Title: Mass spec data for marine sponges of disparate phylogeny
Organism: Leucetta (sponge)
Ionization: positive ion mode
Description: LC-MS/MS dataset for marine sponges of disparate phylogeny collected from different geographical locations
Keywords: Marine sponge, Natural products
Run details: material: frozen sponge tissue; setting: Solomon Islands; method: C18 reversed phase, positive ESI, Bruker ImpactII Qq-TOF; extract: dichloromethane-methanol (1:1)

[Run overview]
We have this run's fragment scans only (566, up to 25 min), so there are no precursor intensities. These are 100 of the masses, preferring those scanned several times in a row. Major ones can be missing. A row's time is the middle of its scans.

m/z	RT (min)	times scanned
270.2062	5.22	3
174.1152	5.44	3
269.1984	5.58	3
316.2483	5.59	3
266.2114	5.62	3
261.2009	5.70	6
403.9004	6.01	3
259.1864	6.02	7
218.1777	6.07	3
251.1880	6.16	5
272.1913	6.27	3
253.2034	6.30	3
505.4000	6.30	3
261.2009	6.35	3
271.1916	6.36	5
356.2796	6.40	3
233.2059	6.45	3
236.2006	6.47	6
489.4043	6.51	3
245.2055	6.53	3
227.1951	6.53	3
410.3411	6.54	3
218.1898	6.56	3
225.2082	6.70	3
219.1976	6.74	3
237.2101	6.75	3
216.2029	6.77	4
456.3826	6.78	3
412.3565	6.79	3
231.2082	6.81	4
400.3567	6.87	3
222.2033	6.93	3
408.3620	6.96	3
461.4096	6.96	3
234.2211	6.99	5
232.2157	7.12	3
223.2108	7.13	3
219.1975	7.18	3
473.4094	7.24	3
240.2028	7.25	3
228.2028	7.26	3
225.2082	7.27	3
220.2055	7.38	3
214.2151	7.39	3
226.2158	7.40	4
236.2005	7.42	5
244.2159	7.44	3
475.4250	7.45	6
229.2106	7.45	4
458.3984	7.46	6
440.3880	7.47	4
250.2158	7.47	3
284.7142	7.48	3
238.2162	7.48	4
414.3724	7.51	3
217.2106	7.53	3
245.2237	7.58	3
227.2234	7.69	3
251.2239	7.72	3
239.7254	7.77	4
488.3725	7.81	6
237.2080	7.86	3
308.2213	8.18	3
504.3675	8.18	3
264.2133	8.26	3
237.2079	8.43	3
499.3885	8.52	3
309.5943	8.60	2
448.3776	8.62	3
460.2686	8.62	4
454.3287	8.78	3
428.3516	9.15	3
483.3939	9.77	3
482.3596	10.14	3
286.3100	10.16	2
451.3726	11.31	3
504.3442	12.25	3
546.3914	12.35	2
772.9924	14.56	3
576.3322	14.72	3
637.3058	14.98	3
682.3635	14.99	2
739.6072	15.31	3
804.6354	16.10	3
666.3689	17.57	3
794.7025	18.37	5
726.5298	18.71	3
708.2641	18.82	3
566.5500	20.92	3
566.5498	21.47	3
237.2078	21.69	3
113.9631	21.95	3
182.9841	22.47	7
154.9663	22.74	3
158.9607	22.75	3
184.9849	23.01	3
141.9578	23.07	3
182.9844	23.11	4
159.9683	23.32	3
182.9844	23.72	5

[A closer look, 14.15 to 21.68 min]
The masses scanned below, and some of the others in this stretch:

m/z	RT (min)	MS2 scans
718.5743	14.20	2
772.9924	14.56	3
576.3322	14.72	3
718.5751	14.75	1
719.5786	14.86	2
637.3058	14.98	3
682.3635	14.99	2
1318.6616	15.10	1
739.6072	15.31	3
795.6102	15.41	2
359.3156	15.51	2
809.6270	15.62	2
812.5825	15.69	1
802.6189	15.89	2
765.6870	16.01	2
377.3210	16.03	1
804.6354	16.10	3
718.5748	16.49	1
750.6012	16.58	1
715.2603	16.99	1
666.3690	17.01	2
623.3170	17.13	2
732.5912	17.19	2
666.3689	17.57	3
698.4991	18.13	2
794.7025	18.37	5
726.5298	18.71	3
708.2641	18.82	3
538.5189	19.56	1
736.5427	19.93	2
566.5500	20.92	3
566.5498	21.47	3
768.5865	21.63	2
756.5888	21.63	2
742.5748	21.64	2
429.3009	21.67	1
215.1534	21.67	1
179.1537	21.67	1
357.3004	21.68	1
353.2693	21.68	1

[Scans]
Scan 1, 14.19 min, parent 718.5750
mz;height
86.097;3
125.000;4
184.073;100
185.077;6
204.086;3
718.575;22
Lipid: PC O-32:1 (C40H80NO7P, [M+H]+).
Peaks:
125.000 C2H6O4P+
184.073 C5H15NO4P+
718.575 C40H81NO7P+ (precursor)

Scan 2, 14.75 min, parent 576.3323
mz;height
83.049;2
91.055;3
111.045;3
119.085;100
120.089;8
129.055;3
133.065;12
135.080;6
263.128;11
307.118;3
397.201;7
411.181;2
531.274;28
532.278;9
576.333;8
Mass differences fit C2H7N to 531.274. Low-mass fragments fit 119.085 C9H11+.

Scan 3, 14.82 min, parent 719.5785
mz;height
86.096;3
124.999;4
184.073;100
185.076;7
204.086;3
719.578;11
Likely the lipid PC O-32:1 (C40H80NO7P, [M+H]+). The selected precursor is its M+1 isotope peak. Estimated probability 0.84.

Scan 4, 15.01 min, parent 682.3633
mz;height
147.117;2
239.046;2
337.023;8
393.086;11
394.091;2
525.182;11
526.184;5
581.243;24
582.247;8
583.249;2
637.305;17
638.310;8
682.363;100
Mass differences fit C2H7N to 637.305. Low-mass fragments fit 147.117 C11H15+.

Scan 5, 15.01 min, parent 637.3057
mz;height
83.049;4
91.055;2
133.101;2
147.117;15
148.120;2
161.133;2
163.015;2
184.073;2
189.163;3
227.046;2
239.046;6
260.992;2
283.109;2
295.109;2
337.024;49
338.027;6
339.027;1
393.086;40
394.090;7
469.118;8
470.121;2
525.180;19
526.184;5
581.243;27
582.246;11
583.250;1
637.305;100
Ion formula probably C33H51O8P2+. Estimated probability 0.58.
Peaks:
83.049 C5H7O+
147.117 C11H15+
163.015 C5H8O4P+
189.163 C14H21+
239.046 C11H12O4P+
393.086 C15H23O8P2+
469.118 C21H27O8P2+
525.180 C25H35O8P2+
581.243 C29H43O8P2+ (C4H8 lost)
637.305 C33H51O8P2+ (precursor)

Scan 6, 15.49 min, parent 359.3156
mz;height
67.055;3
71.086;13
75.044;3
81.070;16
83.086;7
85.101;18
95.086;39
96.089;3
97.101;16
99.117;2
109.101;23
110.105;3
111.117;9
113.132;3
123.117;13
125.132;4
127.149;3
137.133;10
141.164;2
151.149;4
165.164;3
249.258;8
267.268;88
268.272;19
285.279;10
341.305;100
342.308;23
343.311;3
[M+H]+ of C21H42O4. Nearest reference: MG 18:0; the fit is partial. Branching and the place of the chain on the backbone are not determined. Belongs to monoacylglycerol.
Peaks:
67.055 C5H7+
71.086 C5H11+
75.044 C3H7O2+
81.070 C6H9+
83.086 C6H11+
85.101 C6H13+
95.086 C7H11+
97.101 C7H13+
99.117 C7H15+
109.101 C8H13+
111.117 C8H15+
123.117 C9H15+
125.132 C9H17+
137.133 C10H17+
151.149 C11H19+
165.164 C12H21+
249.258 C18H33+
267.268 C18H35O+ (C3H8O3 lost)
285.279 C18H37O2+ (C3H6O2 lost)
341.305 C21H41O3+ (H2O lost)

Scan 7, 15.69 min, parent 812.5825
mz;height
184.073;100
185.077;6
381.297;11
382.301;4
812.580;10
C45H83NO9P+; most likely C45H82NO9P as [M+H]+. No structure assigned. Estimated probability 0.81.
Peaks:
184.073 C5H15NO4P+
381.297 C23H41O4+
812.580 C45H83NO9P+ (precursor)

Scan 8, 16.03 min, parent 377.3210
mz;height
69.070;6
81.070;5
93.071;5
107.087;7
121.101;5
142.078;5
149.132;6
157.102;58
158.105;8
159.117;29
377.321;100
Composition C28H41+; not identified further. Estimated probability 0.92.
Peaks:
69.070 C5H9+
81.070 C6H9+
93.071 C7H9+
107.087 C8H11+
121.101 C9H13+
149.132 C11H17+
157.102 C12H13+
159.117 C12H15+
377.321 C28H41+ (precursor)

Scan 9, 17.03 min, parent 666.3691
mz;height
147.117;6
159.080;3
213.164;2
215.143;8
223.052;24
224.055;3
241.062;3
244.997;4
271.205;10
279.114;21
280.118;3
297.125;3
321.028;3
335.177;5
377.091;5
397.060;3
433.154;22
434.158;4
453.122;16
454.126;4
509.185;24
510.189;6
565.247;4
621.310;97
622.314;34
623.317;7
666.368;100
Mass differences fit C2H7N to 621.310. Low-mass fragments fit 147.117 C11H15+.

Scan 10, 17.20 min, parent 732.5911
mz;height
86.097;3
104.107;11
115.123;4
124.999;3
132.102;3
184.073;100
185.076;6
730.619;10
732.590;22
Lipid: PC O-33:1 (C41H82NO7P, [M+H]+).
Peaks:
104.107 C5H14NO+
184.073 C5H15NO4P+
732.590 C41H83NO7P+ (precursor)

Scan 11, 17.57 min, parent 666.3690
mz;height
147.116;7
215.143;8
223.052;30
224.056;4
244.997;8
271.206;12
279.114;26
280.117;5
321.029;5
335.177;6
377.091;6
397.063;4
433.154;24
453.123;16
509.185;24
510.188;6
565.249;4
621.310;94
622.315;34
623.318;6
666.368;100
Mass differences fit C2H7N to 621.310. Low-mass fragments fit 147.116 C11H15+.

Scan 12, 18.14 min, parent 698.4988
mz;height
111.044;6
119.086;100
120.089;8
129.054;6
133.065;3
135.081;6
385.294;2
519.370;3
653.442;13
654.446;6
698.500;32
Mass differences fit C2H7N to 653.442. Low-mass fragments fit 119.086 C9H11+. Tentative formulas, best first: C42H68NO7+, score 0.50.

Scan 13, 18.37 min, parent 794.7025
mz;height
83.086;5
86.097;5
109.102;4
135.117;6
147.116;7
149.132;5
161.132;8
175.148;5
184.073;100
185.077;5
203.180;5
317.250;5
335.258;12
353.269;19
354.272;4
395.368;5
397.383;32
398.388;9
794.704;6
Low-mass fragments fit 135.117 C10H15+, 86.097 C5H12N+, 83.086 C6H11+.

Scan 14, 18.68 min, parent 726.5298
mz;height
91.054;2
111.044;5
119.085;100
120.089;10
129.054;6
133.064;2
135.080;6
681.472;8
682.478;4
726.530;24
Tentative formulas, best first: C44H72NO7+, score 0.52. The first would be C44H71NO7 as [M+H]+. If C44H72NO7+: assigned product ions: 681.472 C42H65O7+, 135.080 C9H11O+, 129.054 C6H9O3+, 119.085 C9H11+, 111.044 C6H7O2+.

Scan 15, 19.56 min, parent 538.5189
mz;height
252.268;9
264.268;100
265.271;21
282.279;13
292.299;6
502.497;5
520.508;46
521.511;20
[M+H]+ of Cer 18:1;O2/16:0, C34H67NO3 (rule-based lipid annotation).
Peaks:
252.268 C17H34N+
264.268 C18H34N+
282.279 C18H36NO+
292.299 C20H38N+
502.497 C34H64NO+ (2 H2O lost)
520.508 C34H66NO2+ (H2O lost)

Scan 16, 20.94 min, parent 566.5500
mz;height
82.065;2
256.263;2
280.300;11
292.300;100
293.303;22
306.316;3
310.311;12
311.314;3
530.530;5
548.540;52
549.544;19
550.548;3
C36H72NO3+; most likely C36H71NO3 as [M+H]+. No structure assigned. Estimated probability 1.00. Class: Sphingolipids.
Peaks:
280.300 C19H38N+
292.300 C20H38N+
310.311 C20H40NO+
530.530 C36H68NO+ (2 H2O lost)
548.540 C36H70NO2+ (H2O lost)

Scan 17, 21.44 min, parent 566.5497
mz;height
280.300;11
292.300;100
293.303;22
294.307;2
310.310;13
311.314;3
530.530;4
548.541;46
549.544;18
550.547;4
C36H72NO3+; most likely C36H71NO3 as [M+H]+. No structure assigned. Estimated probability 1.00. Class: Sphingolipids.
Peaks:
280.300 C19H38N+
292.300 C20H38N+
310.310 C20H40NO+
530.530 C36H68NO+ (2 H2O lost)
548.541 C36H70NO2+ (H2O lost)

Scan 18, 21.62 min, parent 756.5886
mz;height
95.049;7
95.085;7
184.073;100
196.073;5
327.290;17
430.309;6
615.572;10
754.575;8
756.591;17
Ion formula probably C43H83NO7P+. Estimated probability 0.85. Class: Glycerophospholipids.
Peaks:
95.049 C6H7O+
95.085 C7H11+
184.073 C5H15NO4P+
196.073 C6H15NO4P+
327.290 C20H39O3+
430.309 C23H45NO4P+
615.572 C41H75O3+
756.591 C43H83NO7P+ (precursor)

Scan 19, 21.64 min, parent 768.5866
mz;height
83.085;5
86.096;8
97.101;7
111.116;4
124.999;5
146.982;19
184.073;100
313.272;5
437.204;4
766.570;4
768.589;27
Composition C44H83NO7P+; not identified further. Estimated probability 0.96. Class: Glycerophospholipids.
Peaks:
83.085 C6H11+
86.096 C5H12N+
97.101 C7H13+
111.116 C8H15+
124.999 C2H6O4P+
184.073 C5H15NO4P+
313.272 C19H37O3+
768.589 C44H83NO7P+ (precursor)

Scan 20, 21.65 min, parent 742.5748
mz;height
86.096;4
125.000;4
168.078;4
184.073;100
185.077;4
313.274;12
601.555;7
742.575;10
Ion formula probably C42H81NO7P+. Estimated probability 0.88. Class: Glycerophospholipids.
Peaks:
86.096 C5H12N+
125.000 C2H6O4P+
168.078 C5H15NO3P+
184.073 C5H15NO4P+
313.274 C19H37O3+
601.555 C40H73O3+
742.575 C42H81NO7P+ (precursor)

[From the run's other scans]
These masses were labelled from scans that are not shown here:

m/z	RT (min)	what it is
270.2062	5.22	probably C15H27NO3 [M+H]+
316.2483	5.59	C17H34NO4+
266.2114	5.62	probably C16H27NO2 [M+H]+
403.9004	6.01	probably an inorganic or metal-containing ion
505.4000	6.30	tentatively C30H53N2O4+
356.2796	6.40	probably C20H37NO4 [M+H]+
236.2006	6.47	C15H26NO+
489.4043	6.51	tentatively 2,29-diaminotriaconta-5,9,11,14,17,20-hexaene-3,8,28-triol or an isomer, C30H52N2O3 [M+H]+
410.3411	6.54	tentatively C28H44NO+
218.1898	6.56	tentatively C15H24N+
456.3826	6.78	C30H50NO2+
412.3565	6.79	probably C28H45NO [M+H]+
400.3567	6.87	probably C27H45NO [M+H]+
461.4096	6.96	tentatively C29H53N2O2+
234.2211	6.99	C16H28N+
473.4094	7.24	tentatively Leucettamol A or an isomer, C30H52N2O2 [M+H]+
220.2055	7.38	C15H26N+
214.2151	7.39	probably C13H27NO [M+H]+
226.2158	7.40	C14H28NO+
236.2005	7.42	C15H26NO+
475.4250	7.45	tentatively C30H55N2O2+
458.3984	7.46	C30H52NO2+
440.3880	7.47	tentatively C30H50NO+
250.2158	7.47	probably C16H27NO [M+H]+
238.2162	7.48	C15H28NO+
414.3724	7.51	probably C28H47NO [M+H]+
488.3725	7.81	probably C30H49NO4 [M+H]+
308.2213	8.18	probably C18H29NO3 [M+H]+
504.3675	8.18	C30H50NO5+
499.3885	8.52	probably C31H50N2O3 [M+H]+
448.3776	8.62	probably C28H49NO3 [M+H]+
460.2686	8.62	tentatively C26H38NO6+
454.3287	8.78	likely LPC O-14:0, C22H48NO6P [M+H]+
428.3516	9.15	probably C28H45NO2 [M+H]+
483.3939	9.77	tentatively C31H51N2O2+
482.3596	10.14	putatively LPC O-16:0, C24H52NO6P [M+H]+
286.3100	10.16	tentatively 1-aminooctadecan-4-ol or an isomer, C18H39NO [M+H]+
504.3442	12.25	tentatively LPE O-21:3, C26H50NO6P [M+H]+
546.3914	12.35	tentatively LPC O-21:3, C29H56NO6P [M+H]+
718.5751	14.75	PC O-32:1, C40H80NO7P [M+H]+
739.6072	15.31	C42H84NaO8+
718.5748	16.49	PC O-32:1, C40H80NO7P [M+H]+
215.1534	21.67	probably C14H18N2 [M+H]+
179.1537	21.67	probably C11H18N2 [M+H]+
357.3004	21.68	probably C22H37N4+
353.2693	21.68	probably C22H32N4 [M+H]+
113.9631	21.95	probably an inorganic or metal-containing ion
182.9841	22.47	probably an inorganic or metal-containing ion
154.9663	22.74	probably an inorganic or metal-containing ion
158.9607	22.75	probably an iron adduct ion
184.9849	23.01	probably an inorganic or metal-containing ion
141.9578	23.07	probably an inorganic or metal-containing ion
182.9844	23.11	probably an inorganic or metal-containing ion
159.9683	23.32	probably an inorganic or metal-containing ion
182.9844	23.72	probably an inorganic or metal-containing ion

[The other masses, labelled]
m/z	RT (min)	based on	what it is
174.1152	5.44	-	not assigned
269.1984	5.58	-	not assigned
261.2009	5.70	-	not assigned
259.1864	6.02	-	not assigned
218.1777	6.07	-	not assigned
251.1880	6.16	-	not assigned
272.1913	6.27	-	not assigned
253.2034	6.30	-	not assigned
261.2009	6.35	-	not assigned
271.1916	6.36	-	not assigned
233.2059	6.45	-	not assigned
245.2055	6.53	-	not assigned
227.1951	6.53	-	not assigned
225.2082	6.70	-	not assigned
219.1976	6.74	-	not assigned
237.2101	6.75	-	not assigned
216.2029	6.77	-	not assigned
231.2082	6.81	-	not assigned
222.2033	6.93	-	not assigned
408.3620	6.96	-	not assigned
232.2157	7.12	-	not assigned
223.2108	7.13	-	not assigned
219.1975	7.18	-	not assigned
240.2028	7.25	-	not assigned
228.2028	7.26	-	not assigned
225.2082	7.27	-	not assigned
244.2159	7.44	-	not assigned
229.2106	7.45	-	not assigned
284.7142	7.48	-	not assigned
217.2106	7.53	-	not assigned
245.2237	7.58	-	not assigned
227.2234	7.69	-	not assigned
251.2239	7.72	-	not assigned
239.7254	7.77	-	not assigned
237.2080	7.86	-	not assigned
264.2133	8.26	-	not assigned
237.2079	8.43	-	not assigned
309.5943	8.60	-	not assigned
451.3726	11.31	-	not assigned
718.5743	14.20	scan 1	PC O-32:1, C40H80NO7P [M+H]+
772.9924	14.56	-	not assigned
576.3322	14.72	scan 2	not assigned
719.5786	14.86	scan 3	perhaps an isotope peak of C40H81NO7P+
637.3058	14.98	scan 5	tentatively C33H51O8P2+
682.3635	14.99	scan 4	not assigned
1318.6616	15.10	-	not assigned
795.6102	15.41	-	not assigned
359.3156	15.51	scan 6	tentatively MG 18:0 or an isomer, C21H42O4 [M+H]+
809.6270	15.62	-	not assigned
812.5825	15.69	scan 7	probably C45H82NO9P [M+H]+
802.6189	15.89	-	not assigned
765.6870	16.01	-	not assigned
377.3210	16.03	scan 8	C28H41+
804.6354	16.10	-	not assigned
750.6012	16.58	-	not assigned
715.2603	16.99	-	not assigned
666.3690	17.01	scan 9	not assigned
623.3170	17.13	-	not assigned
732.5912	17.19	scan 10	PC O-33:1, C41H82NO7P [M+H]+
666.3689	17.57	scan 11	not assigned
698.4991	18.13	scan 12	not assigned
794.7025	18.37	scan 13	not assigned
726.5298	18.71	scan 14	not assigned
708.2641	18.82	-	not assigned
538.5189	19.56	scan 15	Cer 18:1;O2/16:0, C34H67NO3 [M+H]+
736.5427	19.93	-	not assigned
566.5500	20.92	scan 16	probably C36H71NO3 [M+H]+
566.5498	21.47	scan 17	probably C36H71NO3 [M+H]+
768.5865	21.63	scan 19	C44H83NO7P+
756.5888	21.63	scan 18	tentatively C43H83NO7P+
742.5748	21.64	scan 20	tentatively C42H81NO7P+
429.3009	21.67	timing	probably [2M+H]+ of the molecule that gives 215.1534 (C14H18N2)
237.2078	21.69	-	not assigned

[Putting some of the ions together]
- At 21.67 min, 2 masses probably come from one molecule, C14H18N2: 215.1534 [M+H]+ and 429.3009 [2M+H]+.